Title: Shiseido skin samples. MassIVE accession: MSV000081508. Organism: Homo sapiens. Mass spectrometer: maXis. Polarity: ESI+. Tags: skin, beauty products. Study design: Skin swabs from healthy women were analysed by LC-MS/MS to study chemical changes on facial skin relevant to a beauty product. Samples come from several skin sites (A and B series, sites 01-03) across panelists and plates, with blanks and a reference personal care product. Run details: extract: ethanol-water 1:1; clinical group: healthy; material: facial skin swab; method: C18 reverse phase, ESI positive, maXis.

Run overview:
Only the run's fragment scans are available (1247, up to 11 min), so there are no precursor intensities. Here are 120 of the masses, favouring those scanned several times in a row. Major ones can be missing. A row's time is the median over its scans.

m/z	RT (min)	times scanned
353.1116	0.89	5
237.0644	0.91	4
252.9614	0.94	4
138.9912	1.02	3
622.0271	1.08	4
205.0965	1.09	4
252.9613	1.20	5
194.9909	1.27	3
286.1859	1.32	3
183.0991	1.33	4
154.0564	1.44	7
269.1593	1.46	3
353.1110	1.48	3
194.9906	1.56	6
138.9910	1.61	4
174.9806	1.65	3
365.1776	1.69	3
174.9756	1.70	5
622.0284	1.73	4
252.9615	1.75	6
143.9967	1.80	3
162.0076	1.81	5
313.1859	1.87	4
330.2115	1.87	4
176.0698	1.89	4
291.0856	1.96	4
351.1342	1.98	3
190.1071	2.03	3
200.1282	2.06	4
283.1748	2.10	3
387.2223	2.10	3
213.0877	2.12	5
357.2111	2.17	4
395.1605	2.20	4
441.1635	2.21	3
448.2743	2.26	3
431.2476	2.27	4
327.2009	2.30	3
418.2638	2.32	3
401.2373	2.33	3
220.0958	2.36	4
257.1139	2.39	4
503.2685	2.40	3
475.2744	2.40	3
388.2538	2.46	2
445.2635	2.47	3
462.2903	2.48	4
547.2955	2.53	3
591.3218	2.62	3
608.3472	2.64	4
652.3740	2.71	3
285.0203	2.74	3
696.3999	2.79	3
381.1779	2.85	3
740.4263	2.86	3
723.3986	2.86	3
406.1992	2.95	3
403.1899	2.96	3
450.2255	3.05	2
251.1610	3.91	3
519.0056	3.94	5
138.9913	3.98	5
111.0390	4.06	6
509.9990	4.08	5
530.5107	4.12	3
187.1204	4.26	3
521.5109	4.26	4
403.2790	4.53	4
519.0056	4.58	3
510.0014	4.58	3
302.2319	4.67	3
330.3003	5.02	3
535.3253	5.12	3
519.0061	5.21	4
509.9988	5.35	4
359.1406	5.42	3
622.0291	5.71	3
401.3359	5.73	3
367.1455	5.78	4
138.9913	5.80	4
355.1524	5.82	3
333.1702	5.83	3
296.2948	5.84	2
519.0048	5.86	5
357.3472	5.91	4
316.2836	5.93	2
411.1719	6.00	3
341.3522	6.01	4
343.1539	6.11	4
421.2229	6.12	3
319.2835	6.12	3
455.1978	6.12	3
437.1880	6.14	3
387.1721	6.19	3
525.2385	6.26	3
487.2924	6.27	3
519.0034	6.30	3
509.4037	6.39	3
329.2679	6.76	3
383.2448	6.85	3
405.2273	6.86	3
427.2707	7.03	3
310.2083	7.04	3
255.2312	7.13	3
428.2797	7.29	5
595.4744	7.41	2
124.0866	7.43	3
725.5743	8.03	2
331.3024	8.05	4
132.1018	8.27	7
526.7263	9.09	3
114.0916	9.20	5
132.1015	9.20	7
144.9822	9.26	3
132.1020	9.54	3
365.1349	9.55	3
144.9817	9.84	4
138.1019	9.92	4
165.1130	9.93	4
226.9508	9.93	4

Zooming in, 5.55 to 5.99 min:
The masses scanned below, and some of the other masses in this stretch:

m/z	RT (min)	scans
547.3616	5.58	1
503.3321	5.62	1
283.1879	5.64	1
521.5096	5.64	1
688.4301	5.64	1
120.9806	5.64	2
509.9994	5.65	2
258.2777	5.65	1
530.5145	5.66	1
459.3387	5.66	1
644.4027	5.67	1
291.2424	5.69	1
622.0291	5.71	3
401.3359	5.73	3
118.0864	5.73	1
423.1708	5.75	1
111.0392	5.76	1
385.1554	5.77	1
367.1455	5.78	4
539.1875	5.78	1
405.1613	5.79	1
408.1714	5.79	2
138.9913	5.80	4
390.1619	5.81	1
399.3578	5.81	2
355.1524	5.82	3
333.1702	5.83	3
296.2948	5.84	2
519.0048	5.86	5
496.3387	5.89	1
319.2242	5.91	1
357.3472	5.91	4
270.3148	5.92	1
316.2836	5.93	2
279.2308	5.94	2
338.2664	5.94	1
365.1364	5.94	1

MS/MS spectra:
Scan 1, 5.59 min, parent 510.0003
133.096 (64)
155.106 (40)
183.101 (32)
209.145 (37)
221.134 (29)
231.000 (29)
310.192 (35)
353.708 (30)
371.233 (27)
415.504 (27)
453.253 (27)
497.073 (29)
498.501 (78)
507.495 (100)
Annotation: Low-mass fragments fit 133.096 C5H13N2O2+. No confident formula. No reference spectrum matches.

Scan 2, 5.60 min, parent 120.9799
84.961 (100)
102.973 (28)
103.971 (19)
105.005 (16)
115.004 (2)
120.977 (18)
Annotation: Probably not a sample metabolite as such: calcium adduct ion, CaCH5O4+. This scan alone may not settle the call. Confidence 0.80.

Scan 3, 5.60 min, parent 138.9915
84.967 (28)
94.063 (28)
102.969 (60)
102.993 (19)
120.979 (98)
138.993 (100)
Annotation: Reads as inorganic or metal-containing ion. This scan alone may not settle the call. Confidence 0.76.

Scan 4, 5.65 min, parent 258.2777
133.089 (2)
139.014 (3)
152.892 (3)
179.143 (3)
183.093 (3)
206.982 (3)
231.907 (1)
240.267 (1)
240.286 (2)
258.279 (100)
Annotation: Ion formula probably C16H36NO+. This scan alone may not settle the call.

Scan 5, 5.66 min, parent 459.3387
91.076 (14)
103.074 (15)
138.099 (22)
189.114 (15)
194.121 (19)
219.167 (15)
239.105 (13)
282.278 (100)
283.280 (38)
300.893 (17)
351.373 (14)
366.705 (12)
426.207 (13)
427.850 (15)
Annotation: Low-mass fragments fit 91.076 C4H11O2+. No confident formula. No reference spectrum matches.

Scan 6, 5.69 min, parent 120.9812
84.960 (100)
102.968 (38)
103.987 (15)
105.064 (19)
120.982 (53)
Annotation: Probably not a sample metabolite as such: calcium adduct ion, CaCH5O4+. This scan alone may not settle the call. Confidence 0.81.

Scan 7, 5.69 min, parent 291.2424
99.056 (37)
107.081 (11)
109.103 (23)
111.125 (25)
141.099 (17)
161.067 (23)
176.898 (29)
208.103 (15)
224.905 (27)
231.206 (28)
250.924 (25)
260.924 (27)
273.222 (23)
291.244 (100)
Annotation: Low-mass fragments fit 109.103 C8H13+, 99.056 C4H7N2O+. No confident formula. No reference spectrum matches.

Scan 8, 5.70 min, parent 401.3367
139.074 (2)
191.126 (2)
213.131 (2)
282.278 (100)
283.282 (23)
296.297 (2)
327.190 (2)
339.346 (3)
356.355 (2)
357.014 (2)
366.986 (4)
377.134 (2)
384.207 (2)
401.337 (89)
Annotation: C22H45N2O4+; most likely C22H44N2O4 as [M+H]+. No structure assigned. This scan alone may not settle the call. Confidence 0.78.
Possible structures for C22H44N2O4 [M+H]+ (probability):
- CCCCCCCCCCCCCCCC(=O)NCCN(CCO)CC(=O)O, p=38%
- other, p=62%
Peaks:
- 282.278 C18H36NO+
- 401.337 C22H45N2O4+ precursor

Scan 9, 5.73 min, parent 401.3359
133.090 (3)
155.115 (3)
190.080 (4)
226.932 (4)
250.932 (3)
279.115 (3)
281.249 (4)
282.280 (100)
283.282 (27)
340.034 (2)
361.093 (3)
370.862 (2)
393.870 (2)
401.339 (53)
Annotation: [M+H]+ of C22H44N2O4; a weak lead is CCCCCCCCCCCCCCCC(=O)NCCN(CCO)CC(=O)O or something close to it. Confidence 0.51.
Peaks:
- 281.249 C18H33O2+
- 282.280 C18H36NO+
- 401.339 C22H45N2O4+ precursor

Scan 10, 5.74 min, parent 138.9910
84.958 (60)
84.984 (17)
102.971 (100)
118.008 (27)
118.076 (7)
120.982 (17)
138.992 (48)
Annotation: Reads as inorganic or metal-containing ion. Confidence 0.80.

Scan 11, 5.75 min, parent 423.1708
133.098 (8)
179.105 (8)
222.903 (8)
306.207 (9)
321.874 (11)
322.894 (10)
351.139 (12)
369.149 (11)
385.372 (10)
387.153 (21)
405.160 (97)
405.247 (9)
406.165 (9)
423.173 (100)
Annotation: Ion formula probably C27H23N2O3+. Confidence 0.69.
Peaks:
- 179.105 C11H15O2+
- 351.139 C25H19O2+
- 369.149 C25H21O3+
- 387.153 C27H19N2O+
- 405.160 C27H21N2O2+
- 423.173 C27H23N2O3+ precursor

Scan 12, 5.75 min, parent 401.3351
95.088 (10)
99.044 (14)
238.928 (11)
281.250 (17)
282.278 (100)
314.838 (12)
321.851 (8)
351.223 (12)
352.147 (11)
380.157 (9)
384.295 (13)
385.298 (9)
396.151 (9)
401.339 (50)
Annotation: C22H45N2O4+; most likely C22H44N2O4 as [M+H]+. No structure assigned. This scan alone may not settle the call. Confidence 0.78.
Possible structures for C22H44N2O4 [M+H]+ (probability):
- CCCCCCCCCCCCCCCC(=O)NCCN(CCO)CC(=O)O, p=38%
- other, p=62%
Peaks:
- 99.044 C5H7O2+
- 281.250 C18H33O2+
- 282.278 C18H36NO+
- 401.339 C22H45N2O4+ precursor

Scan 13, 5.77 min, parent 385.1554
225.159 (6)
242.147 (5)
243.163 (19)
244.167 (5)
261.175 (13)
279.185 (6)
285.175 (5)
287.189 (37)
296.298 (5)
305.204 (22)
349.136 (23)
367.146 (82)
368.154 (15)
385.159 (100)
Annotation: Losses from the precursor: H2O to 367.146, 2 H2O to 349.136. Ranked ion formulas (unconfirmed): C21H25N2O3S+, score 0.11. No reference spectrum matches.

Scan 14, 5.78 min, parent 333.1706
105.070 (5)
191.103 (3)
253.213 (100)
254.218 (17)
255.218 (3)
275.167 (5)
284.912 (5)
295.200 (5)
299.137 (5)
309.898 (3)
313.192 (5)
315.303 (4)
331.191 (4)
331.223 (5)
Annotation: [M+Na]+ of C14H30O5S; a weak lead is C12-ae1s (tentative), CCCCCCCCCCCCOCCOS(=O)(=O)O or something close to it. Confidence 0.62. Class: Organic sulfuric acids and derivatives.
Peaks:
- 105.070 C8H9+
- 253.213 C14H30NaO2+
- 275.167 C14H27O3S+

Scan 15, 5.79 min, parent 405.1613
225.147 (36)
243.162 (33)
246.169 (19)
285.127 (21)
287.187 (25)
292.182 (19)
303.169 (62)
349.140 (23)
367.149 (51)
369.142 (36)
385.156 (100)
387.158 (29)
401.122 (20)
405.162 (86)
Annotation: Losses from the precursor: HF to 385.156, 2 H2O to 369.142. No confident formula. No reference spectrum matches.

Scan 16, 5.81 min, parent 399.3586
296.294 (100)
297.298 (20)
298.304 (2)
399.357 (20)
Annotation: [M+H]+ of C23H46N2O3; probably pendecamaine, CCCCCCCCCCCCCCCC(=O)NCCC[N+](C)(C)CC(=O)[O-] or a near isomer. Confidence 0.80. Class: Carboxylic acids and derivatives.
Peaks:
- 296.294 C19H38NO+
- 399.357 C23H47N2O3+ precursor

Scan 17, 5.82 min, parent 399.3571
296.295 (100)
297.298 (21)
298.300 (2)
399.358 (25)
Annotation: [M+H]+ of C23H46N2O3; probably pendecamaine, CCCCCCCCCCCCCCCC(=O)NCCC[N+](C)(C)CC(=O)[O-] or a near isomer. Confidence 0.80. Class: Carboxylic acids and derivatives.
Peaks:
- 296.295 C19H38NO+
- 399.358 C23H47N2O3+ precursor

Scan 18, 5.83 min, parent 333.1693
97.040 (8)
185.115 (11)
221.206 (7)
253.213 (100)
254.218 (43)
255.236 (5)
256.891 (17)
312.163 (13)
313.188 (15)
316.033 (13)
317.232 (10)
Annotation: [M+Na]+ of C14H30O5S; a weak lead is C12-ae1s (tentative), CCCCCCCCCCCCOCCOS(=O)(=O)O or something close to it. Confidence 0.59. Class: Organic sulfuric acids and derivatives. This scan alone may not settle the call.
Peaks:
- 185.115 C8H18NaO3+
- 253.213 C14H30NaO2+

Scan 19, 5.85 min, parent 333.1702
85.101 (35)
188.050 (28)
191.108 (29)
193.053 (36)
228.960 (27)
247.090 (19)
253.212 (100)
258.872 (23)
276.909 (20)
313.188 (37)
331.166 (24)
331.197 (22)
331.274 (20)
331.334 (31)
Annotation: Ion formula probably C14H30NaO5S+. This scan alone may not settle the call.

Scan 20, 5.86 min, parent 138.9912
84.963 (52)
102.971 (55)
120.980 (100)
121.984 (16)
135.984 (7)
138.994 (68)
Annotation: Reads as inorganic or metal-containing ion. Confidence 0.80.

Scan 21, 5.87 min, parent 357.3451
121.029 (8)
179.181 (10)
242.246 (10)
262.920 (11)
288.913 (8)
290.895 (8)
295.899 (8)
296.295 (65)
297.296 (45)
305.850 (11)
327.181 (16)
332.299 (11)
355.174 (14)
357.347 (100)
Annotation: Ion formula probably C21H45N2O2+. This scan alone may not settle the call.

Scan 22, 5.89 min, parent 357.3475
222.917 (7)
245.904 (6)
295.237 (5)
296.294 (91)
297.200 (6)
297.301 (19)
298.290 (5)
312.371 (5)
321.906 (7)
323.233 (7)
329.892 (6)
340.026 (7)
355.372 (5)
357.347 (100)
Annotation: C21H45N2O2+; most likely C21H44N2O2 as [M+H]+. No structure assigned. This scan alone may not settle the call. Confidence 0.82.
Possible structures for C21H44N2O2 [M+H]+ (probability):
- 3-(hexadecanoylamino)-N,N-dimethylpropan-1-amine oxide, CCCCCCCCCCCCCCCC(=O)NCCC[N+](C)(C)[O-], p=39%
- N-[3-(2-hydroxyethylamino)propyl]hexadecanamide, CCCCCCCCCCCCCCCC(=O)NCCCNCCO, p=3%
- other, p=58%
Peaks:
- 296.294 C19H38NO+
- 357.347 C21H45N2O2+ precursor

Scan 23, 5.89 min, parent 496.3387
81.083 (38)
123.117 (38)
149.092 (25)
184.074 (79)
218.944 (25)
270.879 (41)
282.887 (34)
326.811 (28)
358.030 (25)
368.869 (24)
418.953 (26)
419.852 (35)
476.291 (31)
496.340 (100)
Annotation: Ion formula probably C24H51NO7P+. This scan alone may not settle the call. Much of the strong signal is not assigned to this ion.

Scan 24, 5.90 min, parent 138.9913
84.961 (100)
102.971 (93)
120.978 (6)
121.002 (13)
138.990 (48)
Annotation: Probably not a sample metabolite as such: calcium adduct ion, CaCH7O5+. Confidence 0.79.

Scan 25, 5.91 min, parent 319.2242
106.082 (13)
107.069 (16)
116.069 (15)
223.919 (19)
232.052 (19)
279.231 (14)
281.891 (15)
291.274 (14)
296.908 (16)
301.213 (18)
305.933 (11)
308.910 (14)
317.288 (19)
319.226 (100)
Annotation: Ion formula probably C20H31O3+. This scan alone may not settle the call.

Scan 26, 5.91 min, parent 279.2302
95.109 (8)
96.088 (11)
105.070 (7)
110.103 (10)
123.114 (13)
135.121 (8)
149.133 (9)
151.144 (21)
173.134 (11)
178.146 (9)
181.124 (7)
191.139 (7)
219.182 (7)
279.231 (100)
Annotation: Ion formula probably C18H31O2+. This scan alone may not settle the call.

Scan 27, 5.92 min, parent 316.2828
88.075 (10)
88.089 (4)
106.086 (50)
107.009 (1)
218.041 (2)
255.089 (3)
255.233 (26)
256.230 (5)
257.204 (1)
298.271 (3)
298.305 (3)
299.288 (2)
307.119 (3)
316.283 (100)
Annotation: C18H38NO3+; most likely C18H37NO3 as [M+H]+. No structure assigned. Confidence 0.71.
Peaks:
- 88.075 C4H10NO+
- 106.086 C4H12NO2+
- 255.233 C16H31O2+
- 256.230 C15H30NO2+
- 298.271 C18H36NO2+
- 316.283 C18H38NO3+ precursor

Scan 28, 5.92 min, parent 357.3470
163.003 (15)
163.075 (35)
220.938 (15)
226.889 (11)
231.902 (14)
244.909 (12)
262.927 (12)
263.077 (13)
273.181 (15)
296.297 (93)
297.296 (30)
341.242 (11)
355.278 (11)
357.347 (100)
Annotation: Ion formula C21H45N2O2+; adduct and structure open. This scan alone may not settle the call.

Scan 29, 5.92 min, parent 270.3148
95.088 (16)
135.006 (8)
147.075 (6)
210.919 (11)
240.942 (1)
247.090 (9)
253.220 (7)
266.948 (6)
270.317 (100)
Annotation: Ion formula probably C18H40N+. This scan alone may not settle the call.

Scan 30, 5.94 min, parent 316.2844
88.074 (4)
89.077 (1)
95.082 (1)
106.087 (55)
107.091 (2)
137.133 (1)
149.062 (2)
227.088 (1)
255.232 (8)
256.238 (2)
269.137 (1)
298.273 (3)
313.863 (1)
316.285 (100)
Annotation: [M+H]+ of C18H37NO3; probably N,N-bis(2-hydroxyethyl)tetradecanamide, CCCCCCCCCCCCCC(=O)N(CCO)CCO or a near isomer. Confidence 0.72. Class: Fatty Acyls.
Peaks:
- 88.074 C4H10NO+
- 106.087 C4H12NO2+
- 255.232 C16H31O2+
- 298.273 C18H36NO2+
- 316.285 C18H38NO3+ precursor

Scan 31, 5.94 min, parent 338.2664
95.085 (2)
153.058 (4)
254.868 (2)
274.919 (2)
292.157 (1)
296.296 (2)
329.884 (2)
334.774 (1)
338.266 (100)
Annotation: Appears at about the same time as scan 30, and the two masses fit one molecule, C18H37NO3, as [M+H]+ there and [M+Na]+ here. Going by this scan only: Ion formula probably C20H36NO3+. This scan alone may not settle the call.

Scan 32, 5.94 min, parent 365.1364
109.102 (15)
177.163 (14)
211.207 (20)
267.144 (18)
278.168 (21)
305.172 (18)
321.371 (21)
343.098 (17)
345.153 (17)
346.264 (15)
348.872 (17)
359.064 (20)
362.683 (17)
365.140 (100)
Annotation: Ion formula C20H22NaO5+; adduct and structure open. This ion alone may not settle the call. Much of the strong signal is not assigned to this ion.

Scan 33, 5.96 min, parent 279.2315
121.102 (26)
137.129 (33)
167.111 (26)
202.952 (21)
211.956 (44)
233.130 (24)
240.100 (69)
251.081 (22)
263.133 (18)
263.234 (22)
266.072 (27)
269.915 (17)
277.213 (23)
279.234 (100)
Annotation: Ion formula C18H31O2+; adduct and structure open. This scan alone may not settle the call. Much of the strong signal is not assigned to this ion.

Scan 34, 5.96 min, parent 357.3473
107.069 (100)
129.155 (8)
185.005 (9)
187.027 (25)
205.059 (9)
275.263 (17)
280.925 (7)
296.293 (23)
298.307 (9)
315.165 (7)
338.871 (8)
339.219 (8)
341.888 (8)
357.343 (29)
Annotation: Ion formula C21H45N2O2+; adduct and structure open. This scan alone may not settle the call. Much of the strong signal is not assigned to this ion.

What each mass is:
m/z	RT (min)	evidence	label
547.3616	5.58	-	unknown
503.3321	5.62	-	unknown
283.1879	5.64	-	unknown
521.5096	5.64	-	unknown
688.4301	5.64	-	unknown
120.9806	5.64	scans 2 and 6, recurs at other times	probably a calcium adduct ion (perhaps background, or a peak's tail)
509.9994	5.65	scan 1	unknown
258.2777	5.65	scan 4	tentatively C16H36NO+
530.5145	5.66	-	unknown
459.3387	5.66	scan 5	unknown
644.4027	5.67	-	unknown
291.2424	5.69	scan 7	unknown
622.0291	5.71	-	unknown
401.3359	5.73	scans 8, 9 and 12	tentatively CCCCCCCCCCCCCCCC(=O)NCCN(CCO)CC(=O)O or an isomer, C22H44N2O4 [M+H]+, usually a lab contaminant
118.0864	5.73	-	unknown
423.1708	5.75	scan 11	tentatively C27H23N2O3+
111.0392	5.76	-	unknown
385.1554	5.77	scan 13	unknown
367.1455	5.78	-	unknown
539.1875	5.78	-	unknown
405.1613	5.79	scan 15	unknown
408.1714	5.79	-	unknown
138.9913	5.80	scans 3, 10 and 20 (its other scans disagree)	probably an inorganic or metal-containing ion
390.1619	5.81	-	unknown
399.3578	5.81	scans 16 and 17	likely pendecamaine or an isomer, C23H46N2O3 [M+H]+, usually a lab contaminant
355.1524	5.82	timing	probably [M+2Na-H]+ of the molecule that gives 333.1702 (tentatively C12-ae1s (tentative) or an isomer), usually a lab contaminant
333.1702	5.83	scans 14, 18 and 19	tentatively C12-ae1s (tentative) or an isomer, C14H30O5S [M+Na]+, usually a lab contaminant
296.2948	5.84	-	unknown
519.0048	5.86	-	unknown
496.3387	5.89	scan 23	tentatively C24H51NO7P+ (the spectrum may be mixed)
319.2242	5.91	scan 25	tentatively C20H31O3+
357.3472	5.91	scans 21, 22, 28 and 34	probably C21H44N2O2 [M+H]+
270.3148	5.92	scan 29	tentatively C18H40N+
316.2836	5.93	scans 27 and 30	likely N,N-bis(2-hydroxyethyl)tetradecanamide or an isomer, C18H37NO3 [M+H]+, usually a lab contaminant
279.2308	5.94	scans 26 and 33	tentatively C18H31O2+
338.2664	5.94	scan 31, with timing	tentatively C20H36NO3+, though it may just be [M+Na]+ of the molecule that gives 316.2836 (likely N,N-bis(2-hydroxyethyl)tetradecanamide or an isomer), usually a lab contaminant
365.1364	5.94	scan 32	probably C20H22NaO5+ (the spectrum may be mixed)

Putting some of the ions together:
- At 5.83 min, 2 masses probably come from one molecule, tentatively C12-ae1s (tentative) or an isomer (C14H30O5S), usually a lab contaminant: 333.1702 [M+Na]+ and 355.1524 [M+2Na-H]+.